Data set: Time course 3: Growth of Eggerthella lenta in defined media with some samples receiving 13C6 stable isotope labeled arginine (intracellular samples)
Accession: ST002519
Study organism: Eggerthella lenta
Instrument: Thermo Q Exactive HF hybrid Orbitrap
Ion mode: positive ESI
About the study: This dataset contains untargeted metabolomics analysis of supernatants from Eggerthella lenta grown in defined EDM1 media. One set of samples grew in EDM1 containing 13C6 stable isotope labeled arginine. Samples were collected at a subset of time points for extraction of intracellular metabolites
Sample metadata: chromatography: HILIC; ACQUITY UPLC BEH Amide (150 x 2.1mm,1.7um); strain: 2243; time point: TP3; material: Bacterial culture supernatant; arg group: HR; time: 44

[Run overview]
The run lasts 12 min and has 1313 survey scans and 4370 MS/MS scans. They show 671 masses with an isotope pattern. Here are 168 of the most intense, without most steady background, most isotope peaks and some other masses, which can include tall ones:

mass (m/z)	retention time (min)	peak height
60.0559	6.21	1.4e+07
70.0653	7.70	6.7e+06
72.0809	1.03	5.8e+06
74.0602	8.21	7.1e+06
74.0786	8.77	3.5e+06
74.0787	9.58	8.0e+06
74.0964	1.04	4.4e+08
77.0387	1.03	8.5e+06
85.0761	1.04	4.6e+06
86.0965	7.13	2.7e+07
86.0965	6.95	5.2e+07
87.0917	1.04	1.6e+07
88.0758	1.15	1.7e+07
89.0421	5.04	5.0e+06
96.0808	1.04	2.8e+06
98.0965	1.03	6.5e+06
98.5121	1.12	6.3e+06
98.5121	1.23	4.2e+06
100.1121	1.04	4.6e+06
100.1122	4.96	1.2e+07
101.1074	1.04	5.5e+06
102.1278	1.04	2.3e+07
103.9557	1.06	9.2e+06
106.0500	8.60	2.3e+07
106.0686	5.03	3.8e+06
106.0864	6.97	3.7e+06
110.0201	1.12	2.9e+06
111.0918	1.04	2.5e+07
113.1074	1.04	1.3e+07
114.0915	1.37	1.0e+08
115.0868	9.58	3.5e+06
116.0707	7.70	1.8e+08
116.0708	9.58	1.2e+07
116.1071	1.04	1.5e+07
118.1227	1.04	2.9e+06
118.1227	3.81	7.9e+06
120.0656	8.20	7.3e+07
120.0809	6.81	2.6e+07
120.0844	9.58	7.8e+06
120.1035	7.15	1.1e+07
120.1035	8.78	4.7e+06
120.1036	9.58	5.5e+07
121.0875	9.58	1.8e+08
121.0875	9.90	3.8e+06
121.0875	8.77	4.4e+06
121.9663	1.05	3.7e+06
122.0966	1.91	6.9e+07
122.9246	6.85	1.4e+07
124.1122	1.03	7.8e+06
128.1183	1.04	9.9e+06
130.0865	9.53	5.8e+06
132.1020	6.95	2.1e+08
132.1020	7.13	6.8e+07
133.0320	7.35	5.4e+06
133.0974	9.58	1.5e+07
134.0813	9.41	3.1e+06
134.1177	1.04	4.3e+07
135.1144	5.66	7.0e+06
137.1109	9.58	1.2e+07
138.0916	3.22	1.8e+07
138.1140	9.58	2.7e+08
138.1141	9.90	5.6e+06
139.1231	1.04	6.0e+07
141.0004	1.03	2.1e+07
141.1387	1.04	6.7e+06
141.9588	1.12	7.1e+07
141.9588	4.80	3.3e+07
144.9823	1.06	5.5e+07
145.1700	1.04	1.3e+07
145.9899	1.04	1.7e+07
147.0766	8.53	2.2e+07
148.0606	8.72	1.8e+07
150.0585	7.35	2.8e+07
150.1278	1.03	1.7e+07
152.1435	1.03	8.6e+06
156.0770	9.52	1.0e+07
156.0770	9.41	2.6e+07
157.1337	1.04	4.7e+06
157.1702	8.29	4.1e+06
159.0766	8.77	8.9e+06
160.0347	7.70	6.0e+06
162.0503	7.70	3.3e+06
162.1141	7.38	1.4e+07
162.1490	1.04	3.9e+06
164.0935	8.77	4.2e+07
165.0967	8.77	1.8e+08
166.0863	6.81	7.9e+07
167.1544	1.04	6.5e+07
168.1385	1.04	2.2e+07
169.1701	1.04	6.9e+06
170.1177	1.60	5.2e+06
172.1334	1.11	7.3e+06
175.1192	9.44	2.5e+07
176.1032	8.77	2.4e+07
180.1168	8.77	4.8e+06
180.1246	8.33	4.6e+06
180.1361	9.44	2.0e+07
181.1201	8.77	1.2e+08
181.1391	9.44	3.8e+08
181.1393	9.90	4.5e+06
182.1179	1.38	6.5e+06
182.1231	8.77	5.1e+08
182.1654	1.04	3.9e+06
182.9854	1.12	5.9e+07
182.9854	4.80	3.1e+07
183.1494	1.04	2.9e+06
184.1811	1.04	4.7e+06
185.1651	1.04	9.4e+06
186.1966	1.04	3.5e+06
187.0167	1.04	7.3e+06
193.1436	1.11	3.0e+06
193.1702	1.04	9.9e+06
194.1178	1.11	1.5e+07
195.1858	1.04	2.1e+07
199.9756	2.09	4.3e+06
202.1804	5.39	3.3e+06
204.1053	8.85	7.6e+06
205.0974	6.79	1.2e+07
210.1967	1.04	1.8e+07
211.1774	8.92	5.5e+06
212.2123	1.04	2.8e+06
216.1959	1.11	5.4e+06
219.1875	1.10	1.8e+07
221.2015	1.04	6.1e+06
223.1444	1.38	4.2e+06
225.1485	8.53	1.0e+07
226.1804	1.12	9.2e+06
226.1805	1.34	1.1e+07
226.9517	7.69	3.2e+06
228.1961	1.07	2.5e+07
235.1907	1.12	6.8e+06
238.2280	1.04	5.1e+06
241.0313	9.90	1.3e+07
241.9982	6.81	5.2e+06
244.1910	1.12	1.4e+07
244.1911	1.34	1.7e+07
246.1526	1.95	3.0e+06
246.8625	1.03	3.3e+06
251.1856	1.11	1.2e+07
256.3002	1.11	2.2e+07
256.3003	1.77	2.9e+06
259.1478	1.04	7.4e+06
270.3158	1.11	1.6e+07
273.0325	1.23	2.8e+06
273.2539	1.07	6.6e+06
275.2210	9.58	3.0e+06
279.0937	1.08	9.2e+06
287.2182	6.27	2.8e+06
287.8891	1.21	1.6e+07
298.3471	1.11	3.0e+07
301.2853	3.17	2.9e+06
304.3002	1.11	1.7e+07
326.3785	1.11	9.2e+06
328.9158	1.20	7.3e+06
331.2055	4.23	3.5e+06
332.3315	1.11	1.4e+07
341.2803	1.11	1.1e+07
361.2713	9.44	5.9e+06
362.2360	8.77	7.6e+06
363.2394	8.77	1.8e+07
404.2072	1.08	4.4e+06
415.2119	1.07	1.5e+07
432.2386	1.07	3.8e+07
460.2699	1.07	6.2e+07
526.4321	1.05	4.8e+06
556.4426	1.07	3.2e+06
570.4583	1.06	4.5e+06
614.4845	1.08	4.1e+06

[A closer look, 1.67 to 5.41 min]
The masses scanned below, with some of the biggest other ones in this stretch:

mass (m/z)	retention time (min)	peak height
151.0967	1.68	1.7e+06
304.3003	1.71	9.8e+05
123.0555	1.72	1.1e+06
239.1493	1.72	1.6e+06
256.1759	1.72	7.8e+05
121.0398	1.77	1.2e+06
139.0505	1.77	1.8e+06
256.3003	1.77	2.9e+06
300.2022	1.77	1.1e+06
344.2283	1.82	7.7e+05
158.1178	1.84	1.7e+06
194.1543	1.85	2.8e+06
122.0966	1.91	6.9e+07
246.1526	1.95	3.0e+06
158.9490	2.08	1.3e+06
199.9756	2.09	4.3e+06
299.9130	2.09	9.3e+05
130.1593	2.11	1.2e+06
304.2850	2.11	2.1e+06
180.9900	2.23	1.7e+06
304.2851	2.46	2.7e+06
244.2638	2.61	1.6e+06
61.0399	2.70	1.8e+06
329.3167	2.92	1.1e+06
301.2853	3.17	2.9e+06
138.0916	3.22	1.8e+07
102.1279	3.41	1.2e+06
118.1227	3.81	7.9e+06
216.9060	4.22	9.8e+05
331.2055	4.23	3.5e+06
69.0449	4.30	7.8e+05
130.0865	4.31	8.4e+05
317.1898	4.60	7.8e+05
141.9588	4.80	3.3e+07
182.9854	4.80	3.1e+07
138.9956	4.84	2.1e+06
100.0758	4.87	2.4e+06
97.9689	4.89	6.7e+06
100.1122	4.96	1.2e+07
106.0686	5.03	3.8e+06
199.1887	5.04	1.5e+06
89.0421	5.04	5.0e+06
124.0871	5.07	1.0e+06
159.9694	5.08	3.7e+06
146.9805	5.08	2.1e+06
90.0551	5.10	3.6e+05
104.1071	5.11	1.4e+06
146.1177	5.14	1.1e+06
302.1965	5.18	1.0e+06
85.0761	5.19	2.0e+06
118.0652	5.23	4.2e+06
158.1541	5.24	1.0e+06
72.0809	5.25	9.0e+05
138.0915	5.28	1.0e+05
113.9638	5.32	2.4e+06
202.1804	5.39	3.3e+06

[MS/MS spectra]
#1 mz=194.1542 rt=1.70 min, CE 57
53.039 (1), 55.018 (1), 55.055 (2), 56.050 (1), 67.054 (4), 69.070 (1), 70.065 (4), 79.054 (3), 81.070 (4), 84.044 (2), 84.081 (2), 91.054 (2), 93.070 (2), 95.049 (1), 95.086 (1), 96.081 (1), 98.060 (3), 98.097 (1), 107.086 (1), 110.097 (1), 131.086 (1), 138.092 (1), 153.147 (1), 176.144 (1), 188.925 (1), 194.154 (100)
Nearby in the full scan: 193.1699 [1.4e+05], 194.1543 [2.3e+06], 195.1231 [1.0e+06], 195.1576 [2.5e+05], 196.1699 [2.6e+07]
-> Assigned ions: 81.070 C6H9+, 79.054 C6H7+, 70.065 C4H8N+, 67.054 C5H7+. Ion C12H20NO+, likely [M+H]+ of C12H19NO; structure open.
Structure candidates for C12H19NO [M+H]+, most likely first:
  1-azatricyclo[7.3.1.05,13]tridecan-2-one, O=C1CCC2CCCC3CCCN1C32, p=0.15
  4-methyl-9-azatricyclo[7.3.0.03,5]dodecan-8-one, CC1C2CCC(=O)N3CCCC3CC12, p=0.06
  C=CCC1CCCC(=O)N2CCCC12, p=0.05
  none of these, p=0.74

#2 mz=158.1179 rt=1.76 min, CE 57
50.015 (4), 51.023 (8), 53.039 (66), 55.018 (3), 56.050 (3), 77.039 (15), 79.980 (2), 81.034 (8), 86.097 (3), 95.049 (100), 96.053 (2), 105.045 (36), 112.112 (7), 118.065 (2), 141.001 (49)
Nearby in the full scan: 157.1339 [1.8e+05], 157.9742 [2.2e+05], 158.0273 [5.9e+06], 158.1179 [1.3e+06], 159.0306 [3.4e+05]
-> Peaks explained: 112.112 C7H14N+, 95.049 C6H7O+, 81.034 C5H5O+, 77.039 C6H5+, 53.039 C4H5+, 51.023 C4H3+. Composition C8H16NO2+; not identified further.

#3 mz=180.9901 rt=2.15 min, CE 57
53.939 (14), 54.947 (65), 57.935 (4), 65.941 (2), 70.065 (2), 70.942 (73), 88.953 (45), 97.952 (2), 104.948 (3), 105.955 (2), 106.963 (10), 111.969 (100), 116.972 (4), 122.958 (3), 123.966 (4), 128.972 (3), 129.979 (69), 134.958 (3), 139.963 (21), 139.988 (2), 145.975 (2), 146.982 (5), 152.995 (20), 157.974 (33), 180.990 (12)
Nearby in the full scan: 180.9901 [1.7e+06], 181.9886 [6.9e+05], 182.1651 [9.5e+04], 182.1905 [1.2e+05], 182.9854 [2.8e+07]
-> Likely inorganic or metal-containing ion.

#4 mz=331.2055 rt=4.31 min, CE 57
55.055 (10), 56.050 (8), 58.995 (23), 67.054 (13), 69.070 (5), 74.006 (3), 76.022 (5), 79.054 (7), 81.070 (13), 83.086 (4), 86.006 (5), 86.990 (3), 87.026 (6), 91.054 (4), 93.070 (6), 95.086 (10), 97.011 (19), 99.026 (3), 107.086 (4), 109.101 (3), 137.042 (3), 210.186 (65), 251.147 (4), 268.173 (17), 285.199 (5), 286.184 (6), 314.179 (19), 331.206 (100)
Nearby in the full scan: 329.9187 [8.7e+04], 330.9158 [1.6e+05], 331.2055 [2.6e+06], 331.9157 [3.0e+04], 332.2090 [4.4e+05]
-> Fragments: 314.179 C16H28NO3S+, 268.173 C15H26NOS+, 210.186 C13H24NO+, 97.011 C5H5S+, 67.054 C5H7+, 58.995 C2H3S+. Ion C16H31N2O3S+, likely [M+H]+ of C16H30N2O3S; structure open.

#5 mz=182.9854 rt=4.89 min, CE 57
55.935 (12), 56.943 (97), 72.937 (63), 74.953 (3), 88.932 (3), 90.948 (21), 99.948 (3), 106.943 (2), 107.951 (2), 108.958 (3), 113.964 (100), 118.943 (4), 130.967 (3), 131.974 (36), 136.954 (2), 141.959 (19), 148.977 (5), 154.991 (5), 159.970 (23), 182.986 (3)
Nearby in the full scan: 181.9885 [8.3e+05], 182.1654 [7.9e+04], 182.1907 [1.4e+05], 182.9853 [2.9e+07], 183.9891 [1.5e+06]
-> Likely inorganic or metal-containing ion.

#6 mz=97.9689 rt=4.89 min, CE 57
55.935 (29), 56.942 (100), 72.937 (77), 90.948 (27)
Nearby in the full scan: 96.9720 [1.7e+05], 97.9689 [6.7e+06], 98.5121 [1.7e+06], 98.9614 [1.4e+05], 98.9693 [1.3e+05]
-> Likely inorganic or metal-containing ion.

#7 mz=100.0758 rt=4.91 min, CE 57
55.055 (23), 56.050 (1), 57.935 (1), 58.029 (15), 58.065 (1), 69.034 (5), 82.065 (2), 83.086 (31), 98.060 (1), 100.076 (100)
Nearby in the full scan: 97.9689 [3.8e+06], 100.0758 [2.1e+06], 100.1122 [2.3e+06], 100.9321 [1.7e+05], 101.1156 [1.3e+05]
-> Neutral losses: C3H6 to 58.029, CH3NO to 55.055. Fragment formulas: 82.065 C5H8N+, 69.034 C4H5O+, 58.029 C2H4NO+, 55.055 C4H7+. Best ion formula, uncertain: C5H10NO+. The spectrum may be mixed.

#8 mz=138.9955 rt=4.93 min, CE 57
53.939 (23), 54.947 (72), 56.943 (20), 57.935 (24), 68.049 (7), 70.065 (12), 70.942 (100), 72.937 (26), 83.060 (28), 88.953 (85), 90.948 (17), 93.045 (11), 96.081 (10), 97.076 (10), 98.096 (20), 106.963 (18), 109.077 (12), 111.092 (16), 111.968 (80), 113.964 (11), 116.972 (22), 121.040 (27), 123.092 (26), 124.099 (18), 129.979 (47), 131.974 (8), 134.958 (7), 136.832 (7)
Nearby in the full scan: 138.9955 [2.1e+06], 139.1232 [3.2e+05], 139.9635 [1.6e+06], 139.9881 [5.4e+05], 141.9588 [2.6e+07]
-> Likely inorganic or metal-containing ion.

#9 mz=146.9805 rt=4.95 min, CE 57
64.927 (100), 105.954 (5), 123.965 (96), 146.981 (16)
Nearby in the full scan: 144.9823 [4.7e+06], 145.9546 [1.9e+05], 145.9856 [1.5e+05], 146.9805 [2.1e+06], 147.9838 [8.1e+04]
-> Likely inorganic or metal-containing ion.

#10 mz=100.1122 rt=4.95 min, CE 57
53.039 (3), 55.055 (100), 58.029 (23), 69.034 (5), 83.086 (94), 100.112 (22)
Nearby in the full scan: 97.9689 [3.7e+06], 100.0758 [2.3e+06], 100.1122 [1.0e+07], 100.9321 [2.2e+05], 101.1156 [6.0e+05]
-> Fragment formulas: 83.086 C6H11+, 55.055 C4H7+. Composition C6H14N+; not identified further. Class: Organonitrogen compounds.

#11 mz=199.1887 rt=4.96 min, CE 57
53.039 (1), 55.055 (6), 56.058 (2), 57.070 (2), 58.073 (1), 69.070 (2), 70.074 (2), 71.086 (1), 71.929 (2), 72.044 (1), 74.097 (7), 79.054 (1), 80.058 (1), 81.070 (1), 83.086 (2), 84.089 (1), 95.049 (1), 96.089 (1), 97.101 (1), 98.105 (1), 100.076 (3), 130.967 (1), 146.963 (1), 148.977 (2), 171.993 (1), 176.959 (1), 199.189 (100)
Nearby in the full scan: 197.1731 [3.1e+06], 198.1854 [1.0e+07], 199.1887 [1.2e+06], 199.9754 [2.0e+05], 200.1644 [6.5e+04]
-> Fragments with one fitting formula: 74.097 C4H12N+. No formula scored well. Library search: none.

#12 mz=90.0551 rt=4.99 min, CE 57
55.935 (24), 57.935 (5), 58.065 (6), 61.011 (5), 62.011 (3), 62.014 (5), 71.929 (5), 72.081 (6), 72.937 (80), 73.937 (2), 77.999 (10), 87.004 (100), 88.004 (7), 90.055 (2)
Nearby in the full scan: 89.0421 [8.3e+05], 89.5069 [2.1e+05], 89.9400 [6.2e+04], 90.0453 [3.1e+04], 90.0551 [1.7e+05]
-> Composition C3H8NO2+; not identified further. Much of the strong signal is not assigned to this ion. The spectrum may be mixed.

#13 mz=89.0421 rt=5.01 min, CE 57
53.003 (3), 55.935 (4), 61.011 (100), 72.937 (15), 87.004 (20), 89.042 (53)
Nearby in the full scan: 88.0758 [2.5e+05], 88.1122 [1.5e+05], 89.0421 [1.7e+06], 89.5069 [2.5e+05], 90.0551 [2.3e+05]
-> Composition C4H9S+; not identified further. This ion alone may not settle the call.

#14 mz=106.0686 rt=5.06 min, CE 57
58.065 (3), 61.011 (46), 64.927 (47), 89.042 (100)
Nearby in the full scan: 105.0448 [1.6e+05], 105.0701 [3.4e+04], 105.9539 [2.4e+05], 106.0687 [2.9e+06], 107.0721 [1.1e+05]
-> Assigned product ions: 89.042 C4H9S+, 61.011 C2H5S+. Composition C4H12NS+; not identified further. Class: Thioethers.

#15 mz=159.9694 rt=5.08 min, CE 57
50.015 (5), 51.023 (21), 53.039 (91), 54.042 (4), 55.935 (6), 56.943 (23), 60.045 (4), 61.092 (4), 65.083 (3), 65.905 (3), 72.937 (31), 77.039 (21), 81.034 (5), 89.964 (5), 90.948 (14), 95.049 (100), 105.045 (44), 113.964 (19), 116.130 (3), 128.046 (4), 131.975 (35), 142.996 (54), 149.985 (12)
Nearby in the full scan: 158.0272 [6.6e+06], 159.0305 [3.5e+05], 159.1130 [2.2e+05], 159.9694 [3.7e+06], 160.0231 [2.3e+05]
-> Neutral losses: CO to 131.975, CH2O2 to 113.964. No formula scored well. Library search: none.

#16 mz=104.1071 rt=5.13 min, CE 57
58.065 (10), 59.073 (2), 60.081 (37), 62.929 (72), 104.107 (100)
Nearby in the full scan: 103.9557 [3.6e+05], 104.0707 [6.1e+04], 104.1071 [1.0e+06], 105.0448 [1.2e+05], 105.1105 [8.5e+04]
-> Neutral losses: C2H6O to 58.065. Assigned product ions: 60.081 C3H10N+, 58.065 C3H8N+. [M]+ of C5H14NO: Choline, C[N+](C)(C)CCO.

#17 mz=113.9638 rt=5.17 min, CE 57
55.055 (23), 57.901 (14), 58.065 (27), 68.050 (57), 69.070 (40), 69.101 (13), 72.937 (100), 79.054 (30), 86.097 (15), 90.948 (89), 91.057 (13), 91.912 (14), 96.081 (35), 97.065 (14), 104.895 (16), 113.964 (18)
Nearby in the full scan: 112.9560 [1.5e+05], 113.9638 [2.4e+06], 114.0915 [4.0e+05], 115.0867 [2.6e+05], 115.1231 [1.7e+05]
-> Likely iron adduct ion: FeC2H4NO+.

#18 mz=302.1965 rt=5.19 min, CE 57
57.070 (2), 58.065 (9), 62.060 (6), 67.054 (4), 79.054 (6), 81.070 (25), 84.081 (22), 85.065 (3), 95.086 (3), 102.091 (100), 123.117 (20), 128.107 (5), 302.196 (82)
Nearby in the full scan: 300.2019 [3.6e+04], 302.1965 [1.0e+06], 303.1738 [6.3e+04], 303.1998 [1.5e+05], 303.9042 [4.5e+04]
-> Fragment formulas: 123.117 C9H15+, 102.091 C5H12NO+, 84.081 C5H10N+, 81.070 C6H9+, 62.060 C2H8NO+, 58.065 C3H8N+. [M+H]+ of C15H27NO5; best candidate, uncertain: CC1(C)CC(OC(=O)CCC(=O)O)CC(C)(C)N1CCO.
Structure candidates for C15H27NO5 [M+H]+, most likely first:
  CC1(C)CC(OC(=O)CCC(=O)O)CC(C)(C)N1CCO, p=0.63
  CC1(C)CC(O)CC(C)(C)N1CCOC(=O)CCC(=O)O, p=0.05
  CCON1C(C)(C)CC(OC(=O)CCC(=O)O)CC1(C)C, p=0.04
  CC(O)N1C(C)(C)CC(OC(=O)CCC(=O)O)CC1(C)C, p=0.03
  none of these, p=0.25

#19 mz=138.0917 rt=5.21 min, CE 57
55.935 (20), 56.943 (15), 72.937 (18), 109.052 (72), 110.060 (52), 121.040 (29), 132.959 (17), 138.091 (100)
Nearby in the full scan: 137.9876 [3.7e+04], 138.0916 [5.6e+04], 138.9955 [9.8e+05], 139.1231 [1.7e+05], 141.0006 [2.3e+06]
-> Neutral losses: C2H4 to 110.060. Ion C8H12NO+, likely [M+H]+ of C8H11NO; structure open. This scan alone may not settle the call.
Structure candidates for C8H11NO [M+H]+, most likely first:
  4-(ethylamino)phenol, CCNc1ccc(O)cc1, p=0.19
  none of these, p=0.81

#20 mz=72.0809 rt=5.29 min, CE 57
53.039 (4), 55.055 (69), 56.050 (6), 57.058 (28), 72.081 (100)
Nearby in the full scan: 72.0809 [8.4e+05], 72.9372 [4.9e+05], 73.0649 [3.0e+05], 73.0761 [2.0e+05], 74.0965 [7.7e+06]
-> Neutral losses: NH3 to 55.055. Peaks explained: 56.050 C3H6N+, 55.055 C4H7+. Ion C4H10N+, likely [M+H]+ of C4H9N; structure open.
Structure candidates, most likely first:
  Pyrrolidine, C1CCNC1 as [M+H]+, p=0.42
  1-amino-2-methylpropan-2-ol, CC(C)(O)CN as [M+H-H2O]+, p=0.05
  none of these, p=0.53

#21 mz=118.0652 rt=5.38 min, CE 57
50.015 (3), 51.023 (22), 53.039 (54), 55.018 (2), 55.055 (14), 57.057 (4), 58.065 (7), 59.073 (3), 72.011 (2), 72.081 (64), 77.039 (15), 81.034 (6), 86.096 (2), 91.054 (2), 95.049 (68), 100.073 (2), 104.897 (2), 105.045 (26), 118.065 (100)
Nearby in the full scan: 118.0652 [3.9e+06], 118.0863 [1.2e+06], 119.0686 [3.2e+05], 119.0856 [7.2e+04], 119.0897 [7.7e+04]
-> Fragment formulas: 53.039 C4H5+, 51.023 C4H3+. Composition C8H8N+; not identified further.

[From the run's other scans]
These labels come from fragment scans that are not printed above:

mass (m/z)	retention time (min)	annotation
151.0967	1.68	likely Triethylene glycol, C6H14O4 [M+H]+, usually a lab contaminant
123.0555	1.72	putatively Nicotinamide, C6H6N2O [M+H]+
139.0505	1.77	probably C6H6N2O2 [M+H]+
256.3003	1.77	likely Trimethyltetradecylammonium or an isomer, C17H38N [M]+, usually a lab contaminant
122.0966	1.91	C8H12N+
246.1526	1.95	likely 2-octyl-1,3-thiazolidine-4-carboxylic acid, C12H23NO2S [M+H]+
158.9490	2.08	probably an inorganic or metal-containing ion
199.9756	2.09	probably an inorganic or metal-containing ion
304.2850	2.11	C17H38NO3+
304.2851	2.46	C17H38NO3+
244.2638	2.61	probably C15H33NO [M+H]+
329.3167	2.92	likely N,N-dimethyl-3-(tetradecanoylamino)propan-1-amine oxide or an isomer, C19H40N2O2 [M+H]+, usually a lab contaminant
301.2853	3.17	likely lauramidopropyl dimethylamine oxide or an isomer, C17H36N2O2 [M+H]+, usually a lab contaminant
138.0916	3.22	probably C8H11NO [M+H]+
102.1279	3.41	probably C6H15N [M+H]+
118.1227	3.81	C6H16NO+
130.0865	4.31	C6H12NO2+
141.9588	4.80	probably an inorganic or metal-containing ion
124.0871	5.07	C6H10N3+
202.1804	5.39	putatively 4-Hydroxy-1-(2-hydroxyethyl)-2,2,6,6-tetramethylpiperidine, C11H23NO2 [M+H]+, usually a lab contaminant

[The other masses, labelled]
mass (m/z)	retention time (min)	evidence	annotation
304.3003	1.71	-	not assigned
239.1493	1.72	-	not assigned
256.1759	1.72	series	probably a PEG-type polymer or detergent, in a series 44.026 Da apart in neutral mass
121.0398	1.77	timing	probably [M+H-H2O]+ of the molecule that gives 139.0505 (C6H6N2O2)
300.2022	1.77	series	probably a PEG-type polymer or detergent, in a series 44.026 Da apart in neutral mass
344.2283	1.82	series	probably a PEG-type polymer or detergent, in a series 44.026 Da apart in neutral mass
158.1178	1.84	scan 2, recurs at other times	C8H16NO2+ (perhaps background, or a peak's tail)
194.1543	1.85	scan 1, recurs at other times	probably C12H19NO [M+H]+ (perhaps background, or a peak's tail)
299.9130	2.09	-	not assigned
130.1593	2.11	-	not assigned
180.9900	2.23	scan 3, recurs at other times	probably an inorganic or metal-containing ion (perhaps background, or a peak's tail)
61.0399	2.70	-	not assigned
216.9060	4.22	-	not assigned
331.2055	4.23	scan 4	probably C16H30N2O3S [M+H]+
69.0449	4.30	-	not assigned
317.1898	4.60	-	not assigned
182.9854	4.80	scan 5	probably an inorganic or metal-containing ion
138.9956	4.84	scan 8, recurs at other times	probably an inorganic or metal-containing ion (perhaps background, or a peak's tail)
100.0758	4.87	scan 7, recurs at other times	tentatively C5H10NO+ (the spectrum may be mixed) (perhaps background, or a peak's tail)
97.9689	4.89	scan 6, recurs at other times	probably an inorganic or metal-containing ion (perhaps background, or a peak's tail)
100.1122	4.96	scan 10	C6H14N+
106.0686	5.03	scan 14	C4H12NS+
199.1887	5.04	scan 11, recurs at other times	not assigned (perhaps background, or a peak's tail)
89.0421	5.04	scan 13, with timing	C4H9S+, probably an in-source fragment of the molecule that gives 106.0686 (C4H12NS+)
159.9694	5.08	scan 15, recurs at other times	not assigned (perhaps background, or a peak's tail)
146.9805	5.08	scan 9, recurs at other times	probably an inorganic or metal-containing ion (perhaps background, or a peak's tail)
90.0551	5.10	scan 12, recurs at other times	probably C3H8NO2+ (the spectrum may be mixed) (perhaps background, or a peak's tail)
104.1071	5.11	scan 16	likely Choline, C5H14NO [M]+
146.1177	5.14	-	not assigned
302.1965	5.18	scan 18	tentatively CC1(C)CC(OC(=O)CCC(=O)O)CC(C)(C)N1CCO, C15H27NO5 [M+H]+, usually a lab contaminant
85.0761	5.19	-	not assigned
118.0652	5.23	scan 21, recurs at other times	probably C8H8N+ (perhaps background, or a peak's tail)
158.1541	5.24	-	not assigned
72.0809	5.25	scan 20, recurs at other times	probably C4H9N [M+H]+ (perhaps background, or a peak's tail)
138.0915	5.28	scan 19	probably C8H11NO [M+H]+
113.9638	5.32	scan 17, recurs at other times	probably an iron adduct ion (perhaps background, or a peak's tail)

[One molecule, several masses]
- At 1.77 min, 2 masses probably come from one molecule, C6H6N2O2: 139.0505 [M+H]+ and 121.0398 [M+H-H2O]+.